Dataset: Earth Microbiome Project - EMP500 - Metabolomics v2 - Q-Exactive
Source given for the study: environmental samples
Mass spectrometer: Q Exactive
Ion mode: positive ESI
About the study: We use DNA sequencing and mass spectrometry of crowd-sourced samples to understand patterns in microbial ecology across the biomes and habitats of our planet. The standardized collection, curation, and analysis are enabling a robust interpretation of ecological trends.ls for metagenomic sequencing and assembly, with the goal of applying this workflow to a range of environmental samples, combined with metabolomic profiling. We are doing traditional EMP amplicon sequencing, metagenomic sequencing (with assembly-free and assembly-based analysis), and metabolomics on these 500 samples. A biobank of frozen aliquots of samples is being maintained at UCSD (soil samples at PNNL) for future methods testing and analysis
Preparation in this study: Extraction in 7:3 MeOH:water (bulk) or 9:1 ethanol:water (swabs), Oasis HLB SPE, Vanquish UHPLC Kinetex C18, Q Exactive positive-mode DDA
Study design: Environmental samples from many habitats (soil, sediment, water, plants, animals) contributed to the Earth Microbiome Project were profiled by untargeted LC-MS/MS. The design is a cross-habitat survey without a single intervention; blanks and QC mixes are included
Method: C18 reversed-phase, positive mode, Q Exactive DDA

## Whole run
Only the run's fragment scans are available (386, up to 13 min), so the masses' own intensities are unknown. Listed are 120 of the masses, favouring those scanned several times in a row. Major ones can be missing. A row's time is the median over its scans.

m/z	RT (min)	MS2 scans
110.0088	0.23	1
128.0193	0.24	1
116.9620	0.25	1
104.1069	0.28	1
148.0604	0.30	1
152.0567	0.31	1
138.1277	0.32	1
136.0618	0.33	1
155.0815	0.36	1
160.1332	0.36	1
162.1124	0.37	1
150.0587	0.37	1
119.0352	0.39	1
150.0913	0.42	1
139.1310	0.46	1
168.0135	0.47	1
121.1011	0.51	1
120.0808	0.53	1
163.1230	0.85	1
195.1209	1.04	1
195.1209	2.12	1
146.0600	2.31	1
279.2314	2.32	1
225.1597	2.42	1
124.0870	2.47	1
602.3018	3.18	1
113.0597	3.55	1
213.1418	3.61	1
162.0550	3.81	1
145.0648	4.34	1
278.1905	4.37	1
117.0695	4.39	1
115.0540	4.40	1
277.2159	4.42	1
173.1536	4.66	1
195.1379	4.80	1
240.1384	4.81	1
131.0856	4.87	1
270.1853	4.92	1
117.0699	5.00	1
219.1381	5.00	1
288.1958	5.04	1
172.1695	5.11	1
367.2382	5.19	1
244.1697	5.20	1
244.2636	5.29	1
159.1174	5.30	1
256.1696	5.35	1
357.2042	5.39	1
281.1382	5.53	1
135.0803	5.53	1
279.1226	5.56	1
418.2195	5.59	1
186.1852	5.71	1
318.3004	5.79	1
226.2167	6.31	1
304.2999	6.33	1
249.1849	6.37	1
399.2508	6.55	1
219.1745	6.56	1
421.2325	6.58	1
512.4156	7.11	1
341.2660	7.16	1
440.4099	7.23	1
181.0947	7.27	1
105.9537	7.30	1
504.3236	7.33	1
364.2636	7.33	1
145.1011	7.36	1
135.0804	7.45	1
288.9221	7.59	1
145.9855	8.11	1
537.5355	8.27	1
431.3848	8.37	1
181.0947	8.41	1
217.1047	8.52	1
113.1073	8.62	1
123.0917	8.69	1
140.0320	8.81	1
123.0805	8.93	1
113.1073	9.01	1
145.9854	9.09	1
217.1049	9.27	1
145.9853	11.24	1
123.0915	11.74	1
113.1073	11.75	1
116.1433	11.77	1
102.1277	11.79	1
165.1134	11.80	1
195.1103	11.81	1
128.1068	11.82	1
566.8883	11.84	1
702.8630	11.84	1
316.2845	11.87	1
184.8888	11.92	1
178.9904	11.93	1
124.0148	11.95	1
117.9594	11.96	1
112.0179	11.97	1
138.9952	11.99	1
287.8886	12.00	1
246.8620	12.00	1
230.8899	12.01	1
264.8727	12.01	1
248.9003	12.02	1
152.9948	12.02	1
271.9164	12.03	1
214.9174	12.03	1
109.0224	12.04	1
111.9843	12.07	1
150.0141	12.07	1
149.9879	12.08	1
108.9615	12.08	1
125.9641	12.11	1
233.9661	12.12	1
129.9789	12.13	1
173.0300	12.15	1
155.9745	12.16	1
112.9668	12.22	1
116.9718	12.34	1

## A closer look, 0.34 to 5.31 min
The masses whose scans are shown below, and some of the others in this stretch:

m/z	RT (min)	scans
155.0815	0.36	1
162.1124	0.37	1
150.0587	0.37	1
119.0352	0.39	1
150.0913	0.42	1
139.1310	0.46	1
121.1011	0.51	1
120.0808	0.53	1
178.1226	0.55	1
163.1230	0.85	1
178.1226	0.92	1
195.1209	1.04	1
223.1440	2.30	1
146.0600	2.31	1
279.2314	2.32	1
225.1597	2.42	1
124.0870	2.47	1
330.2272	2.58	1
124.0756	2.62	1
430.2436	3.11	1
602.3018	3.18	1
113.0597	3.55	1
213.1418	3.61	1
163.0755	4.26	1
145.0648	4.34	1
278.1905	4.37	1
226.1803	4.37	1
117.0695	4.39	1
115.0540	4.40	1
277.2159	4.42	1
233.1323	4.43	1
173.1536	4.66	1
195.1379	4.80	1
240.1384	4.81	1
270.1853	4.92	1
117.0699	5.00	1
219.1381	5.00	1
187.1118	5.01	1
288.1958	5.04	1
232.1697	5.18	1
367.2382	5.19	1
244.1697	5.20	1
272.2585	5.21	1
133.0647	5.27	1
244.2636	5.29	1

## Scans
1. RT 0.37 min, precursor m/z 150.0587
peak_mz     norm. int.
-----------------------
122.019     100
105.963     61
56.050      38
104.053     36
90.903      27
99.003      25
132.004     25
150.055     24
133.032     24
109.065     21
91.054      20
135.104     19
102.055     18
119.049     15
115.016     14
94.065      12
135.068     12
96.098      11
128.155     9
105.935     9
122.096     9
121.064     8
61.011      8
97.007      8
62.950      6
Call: Composition C5H12NO2S+; not identified further. A better scan would help confirm this.

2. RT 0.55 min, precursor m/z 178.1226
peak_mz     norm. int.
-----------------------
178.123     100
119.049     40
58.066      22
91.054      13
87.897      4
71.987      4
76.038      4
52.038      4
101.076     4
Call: Composition C11H16NO+; not identified further.
Assigned peaks:
- 178.123 C11H16NO+ precursor
- 119.049 C8H7O+
- 91.054 C7H7+
- 58.066 C3H8N+
Ranked candidates for C11H16NO [M]+:
- (3-formylphenyl)methyl-trimethylazanium, C[N+](C)(C)Cc1cccc(C=O)c1 (0.34)
- (2-formylphenyl)methyl-trimethylazanium, C[N+](C)(C)Cc1ccccc1C=O (0.27)
- trimethyl(phenacyl)azanium, C[N+](C)(C)CC(=O)c1ccccc1 (0.16)
- (4-formylphenyl)methyl-trimethylazanium, C[N+](C)(C)Cc1ccc(C=O)cc1 (0.04)
- none of these (0.19)

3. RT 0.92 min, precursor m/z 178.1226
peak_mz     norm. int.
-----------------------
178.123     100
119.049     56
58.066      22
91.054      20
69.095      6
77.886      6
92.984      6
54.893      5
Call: Composition C11H16NO+; not identified further.
Assigned peaks:
- 178.123 C11H16NO+ precursor
- 119.049 C8H7O+
- 91.054 C7H7+
- 58.066 C3H8N+
Ranked candidates for C11H16NO [M]+:
- (3-formylphenyl)methyl-trimethylazanium, C[N+](C)(C)Cc1cccc(C=O)c1 (0.34)
- (2-formylphenyl)methyl-trimethylazanium, C[N+](C)(C)Cc1ccccc1C=O (0.27)
- trimethyl(phenacyl)azanium, C[N+](C)(C)CC(=O)c1ccccc1 (0.16)
- (4-formylphenyl)methyl-trimethylazanium, C[N+](C)(C)Cc1ccc(C=O)cc1 (0.04)
- none of these (0.19)

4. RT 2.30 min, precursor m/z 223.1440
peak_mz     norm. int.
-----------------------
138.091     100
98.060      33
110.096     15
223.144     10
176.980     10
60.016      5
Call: Composition C12H19N2O2+; not identified further.
Assigned peaks:
- 223.144 C12H19N2O2+ precursor
- 138.091 C8H12NO+
- 110.096 C7H12N+
- 98.060 C5H8NO+

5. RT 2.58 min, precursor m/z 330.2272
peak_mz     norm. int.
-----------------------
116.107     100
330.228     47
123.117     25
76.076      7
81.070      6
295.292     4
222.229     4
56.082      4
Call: Likely formula C17H31NO5 ([M+H]+, ion C17H32NO5+).
Assigned peaks:
- 330.228 C17H32NO5+ precursor
- 123.117 C9H15+
- 116.107 C6H14NO+
- 81.070 C6H9+
- 76.076 C3H10NO+
Ranked candidates for C17H31NO5 [M+H]+:
- COCCN1C(C)(C)CC(OC(=O)CCCC(=O)O)CC1(C)C (in silico) (0.09)
- COCCN1C(C)(C)CC(OC(=O)CCC(=O)OC)CC1(C)C (in silico) (0.06)
- none of these (0.85)

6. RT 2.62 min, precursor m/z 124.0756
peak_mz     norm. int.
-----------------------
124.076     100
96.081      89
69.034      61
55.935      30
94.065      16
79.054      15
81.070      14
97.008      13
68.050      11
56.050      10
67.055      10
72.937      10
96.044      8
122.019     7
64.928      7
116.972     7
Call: Composition C7H10NO+; not identified further.
Assigned peaks:
- 124.076 C7H10NO+ precursor
- 96.081 C6H10N+
- 96.044 C5H6NO+
- 94.065 C6H8N+
- 81.070 C6H9+
- 79.054 C6H7+
- 69.034 C4H5O+
- 68.050 C4H6N+
- 67.055 C5H7+
- 56.050 C3H6N+

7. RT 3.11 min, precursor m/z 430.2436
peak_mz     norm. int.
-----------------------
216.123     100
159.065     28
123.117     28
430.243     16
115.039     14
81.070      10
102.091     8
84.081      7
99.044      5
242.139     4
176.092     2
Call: Composition C21H36NO8+; not identified further.
Assigned peaks:
- 430.243 C21H36NO8+ precursor
- 242.139 C12H20NO4+
- 216.123 C10H18NO4+
- 159.065 C7H11O4+
- 123.117 C9H15+
- 115.039 C5H7O3+
- 102.091 C5H12NO+
- 99.044 C5H7O2+
- 84.081 C5H10N+
- 81.070 C6H9+

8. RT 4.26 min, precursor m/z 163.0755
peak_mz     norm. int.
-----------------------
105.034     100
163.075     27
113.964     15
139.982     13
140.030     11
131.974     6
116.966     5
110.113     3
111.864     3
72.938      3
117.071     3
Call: Composition C10H11O2+; not identified further.
Assigned peaks:
- 163.075 C10H11O2+ precursor
- 105.034 C7H5O+
Ranked candidates:
- 3-hydroxypropyl benzoate, O=C(OCCCO)c1ccccc1 as [M+H-H2O]+ (0.04)
- Benzoylacetone, CC(=O)CC(=O)c1ccccc1 as [M+H]+ (0.04)
- Allyl benzoate, C=CCOC(=O)c1ccccc1 as [M+H]+ (0.04)
- none of these (0.88)

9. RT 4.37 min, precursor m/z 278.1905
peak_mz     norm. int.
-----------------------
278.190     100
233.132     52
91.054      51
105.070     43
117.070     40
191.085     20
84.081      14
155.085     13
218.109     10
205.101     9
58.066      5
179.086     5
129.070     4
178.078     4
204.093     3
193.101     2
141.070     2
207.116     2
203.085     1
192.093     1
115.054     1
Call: [M+H]+, C20H23N, CN(C)CCC=C1c2ccccc2CCc2ccccc21, Amitriptyline [level 2].
Assigned peaks:
- 278.190 C20H24N+ precursor
- 233.132 C18H17+
- 218.109 C17H14+•
- 207.116 C16H15+ (piece *C=C1c2ccccc2CCc2ccccc21)
- 205.101 C16H13+ (piece *C=C1c2ccccc2CCc2ccccc21)
- 193.101 C15H13+
- 191.085 C15H11+
- 179.086 C14H11+
- 155.085 C12H11+
- 141.070 C11H9+
- 129.070 C10H9+
- 117.070 C9H9+
- 115.054 C9H7+
- 105.070 C8H9+
- 91.054 C7H7+ benzyl/tropylium
- 84.081 C5H10N+
- 58.066 C3H8N+ dimethyliminium

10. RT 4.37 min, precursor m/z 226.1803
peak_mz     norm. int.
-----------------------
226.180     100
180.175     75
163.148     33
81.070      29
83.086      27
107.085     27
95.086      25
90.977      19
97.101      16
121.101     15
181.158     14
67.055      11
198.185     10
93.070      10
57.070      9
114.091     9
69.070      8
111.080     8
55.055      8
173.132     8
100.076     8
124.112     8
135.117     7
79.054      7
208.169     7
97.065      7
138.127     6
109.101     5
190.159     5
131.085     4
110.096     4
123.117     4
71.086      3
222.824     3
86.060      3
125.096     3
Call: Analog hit: FA 13:1;O2 | [M+H-H2O]+ | delta -0.9840 | +HN -O. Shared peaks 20, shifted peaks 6. Ion formula C13H24NO2+. Reads as O replaced by NH (such as acid to amide). The link is tentative.
Assigned peaks:
- 226.180 C13H24NO2+ precursor
- 181.158 C12H21O+
- 180.175 C12H22N+
- 163.148 C12H19+
- 138.127 C9H16N+
- 135.117 C10H15+
- 125.096 C8H13O+
- 124.112 C8H14N+
- 123.117 C9H15+
- 121.101 C9H13+
- 114.091 C6H12NO+
- 111.080 C7H11O+
- 110.096 C7H12N+
- 109.101 C8H13+
- 107.085 C8H11+
- 100.076 C5H10NO+
- 97.101 C7H13+
- 97.065 C6H9O+
- 95.086 C7H11+
- 93.070 C7H9+
- 83.086 C6H11+
- 81.070 C6H9+
- 79.054 C6H7+
- 71.086 C5H11+
- 69.070 C5H9+
- 67.055 C5H7+
- 57.070 C4H9+
- 55.055 C4H7+

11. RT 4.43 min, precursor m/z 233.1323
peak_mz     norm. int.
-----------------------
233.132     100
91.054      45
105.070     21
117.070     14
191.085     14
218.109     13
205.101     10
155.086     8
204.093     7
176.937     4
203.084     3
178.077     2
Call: Composition C18H17+; not identified further.
Assigned peaks:
- 233.132 C18H17+ precursor
- 218.109 C17H14+•
- 205.101 C16H13+
- 204.093 C16H12+•
- 191.085 C15H11+
- 155.086 C12H11+
- 117.070 C9H9+
- 105.070 C8H9+
- 91.054 C7H7+

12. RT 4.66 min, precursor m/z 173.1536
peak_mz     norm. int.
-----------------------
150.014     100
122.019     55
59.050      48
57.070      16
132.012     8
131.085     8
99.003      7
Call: Composition C10H21O2+; not identified further. Some main peaks are unassigned, so the spectrum may be mixed.

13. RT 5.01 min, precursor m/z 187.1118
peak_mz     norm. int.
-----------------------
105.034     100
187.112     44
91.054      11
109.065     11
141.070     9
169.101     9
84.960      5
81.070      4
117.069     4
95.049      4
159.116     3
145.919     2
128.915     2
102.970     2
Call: Composition C13H15O+; not identified further.
Assigned peaks:
- 187.112 C13H15O+ precursor
- 169.101 C13H13+
- 141.070 C11H9+
- 109.065 C7H9O+
- 105.034 C7H5O+
- 91.054 C7H7+
- 81.070 C6H9+

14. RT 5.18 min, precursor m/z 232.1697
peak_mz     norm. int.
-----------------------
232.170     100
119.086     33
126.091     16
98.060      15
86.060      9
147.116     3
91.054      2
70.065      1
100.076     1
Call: Composition C15H22NO+; not identified further. Class: Benzene and substituted derivatives.
Assigned peaks:
- 232.170 C15H22NO+ precursor
- 147.116 C11H15+
- 126.091 C7H12NO+
- 119.086 C9H11+
- 98.060 C5H8NO+
- 91.054 C7H7+
- 86.060 C4H8NO+

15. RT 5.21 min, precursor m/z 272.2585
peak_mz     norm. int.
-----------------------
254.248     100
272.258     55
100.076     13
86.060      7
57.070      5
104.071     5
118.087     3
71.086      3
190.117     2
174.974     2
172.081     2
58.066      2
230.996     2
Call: Likely formula C16H33NO2 ([M+H]+, ion C16H34NO2+).
Assigned peaks:
- 272.258 C16H34NO2+ precursor
- 254.248 C16H32NO+
- 104.071 C4H10NO2+
- 100.076 C5H10NO+
- 86.060 C4H8NO+
- 57.070 C4H9+
Ranked candidates for C16H33NO2 [M+H]+:
- CCCCCCCCCCCCN1CCOC(O)C1 (in silico) (0.11)
- none of these (0.89)

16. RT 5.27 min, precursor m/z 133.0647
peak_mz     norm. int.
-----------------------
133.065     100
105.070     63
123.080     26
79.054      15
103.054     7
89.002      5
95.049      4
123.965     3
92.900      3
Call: Composition C9H9O+; not identified further. Class: Benzene and substituted derivatives.
Assigned peaks:
- 133.065 C9H9O+ precursor
- 105.070 C8H9+
- 103.054 C8H7+
- 95.049 C6H7O+
- 79.054 C6H7+

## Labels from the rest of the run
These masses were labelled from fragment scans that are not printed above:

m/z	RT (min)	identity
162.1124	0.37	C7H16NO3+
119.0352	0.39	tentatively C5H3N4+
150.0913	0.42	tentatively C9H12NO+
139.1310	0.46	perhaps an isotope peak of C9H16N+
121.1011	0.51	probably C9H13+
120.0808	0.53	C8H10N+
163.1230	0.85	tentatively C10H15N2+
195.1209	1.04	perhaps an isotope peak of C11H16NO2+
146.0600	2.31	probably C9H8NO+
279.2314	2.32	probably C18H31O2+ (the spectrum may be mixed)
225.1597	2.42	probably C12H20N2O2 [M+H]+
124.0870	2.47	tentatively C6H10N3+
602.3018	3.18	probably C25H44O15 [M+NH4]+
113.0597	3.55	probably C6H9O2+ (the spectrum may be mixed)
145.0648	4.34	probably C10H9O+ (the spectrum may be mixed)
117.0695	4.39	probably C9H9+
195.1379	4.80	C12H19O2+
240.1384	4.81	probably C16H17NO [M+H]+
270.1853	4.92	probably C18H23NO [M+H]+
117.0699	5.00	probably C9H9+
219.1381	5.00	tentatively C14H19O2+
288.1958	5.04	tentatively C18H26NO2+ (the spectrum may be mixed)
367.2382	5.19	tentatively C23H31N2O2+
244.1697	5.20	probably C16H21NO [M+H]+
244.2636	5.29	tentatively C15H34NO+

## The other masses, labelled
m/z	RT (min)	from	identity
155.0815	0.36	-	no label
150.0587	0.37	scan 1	probably C5H12NO2S+
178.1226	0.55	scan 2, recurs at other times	C11H16NO+ (perhaps background, or a peak's tail)
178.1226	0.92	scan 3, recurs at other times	C11H16NO+ (perhaps background, or a peak's tail)
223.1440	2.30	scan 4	C12H19N2O2+
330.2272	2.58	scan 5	probably C17H31NO5 [M+H]+
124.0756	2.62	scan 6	C7H10NO+
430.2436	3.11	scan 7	C21H36NO8+
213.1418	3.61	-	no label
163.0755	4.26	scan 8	C10H11O2+
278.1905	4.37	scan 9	putatively Amitriptyline, C20H23N [M+H]+
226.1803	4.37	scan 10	C13H24NO2+
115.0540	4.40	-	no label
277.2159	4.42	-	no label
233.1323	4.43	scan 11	C18H17+
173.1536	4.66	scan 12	probably C10H21O2+ (the spectrum may be mixed)
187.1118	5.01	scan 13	C13H15O+
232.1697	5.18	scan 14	C15H22NO+
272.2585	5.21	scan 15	probably C16H33NO2 [M+H]+
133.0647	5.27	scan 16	C9H9O+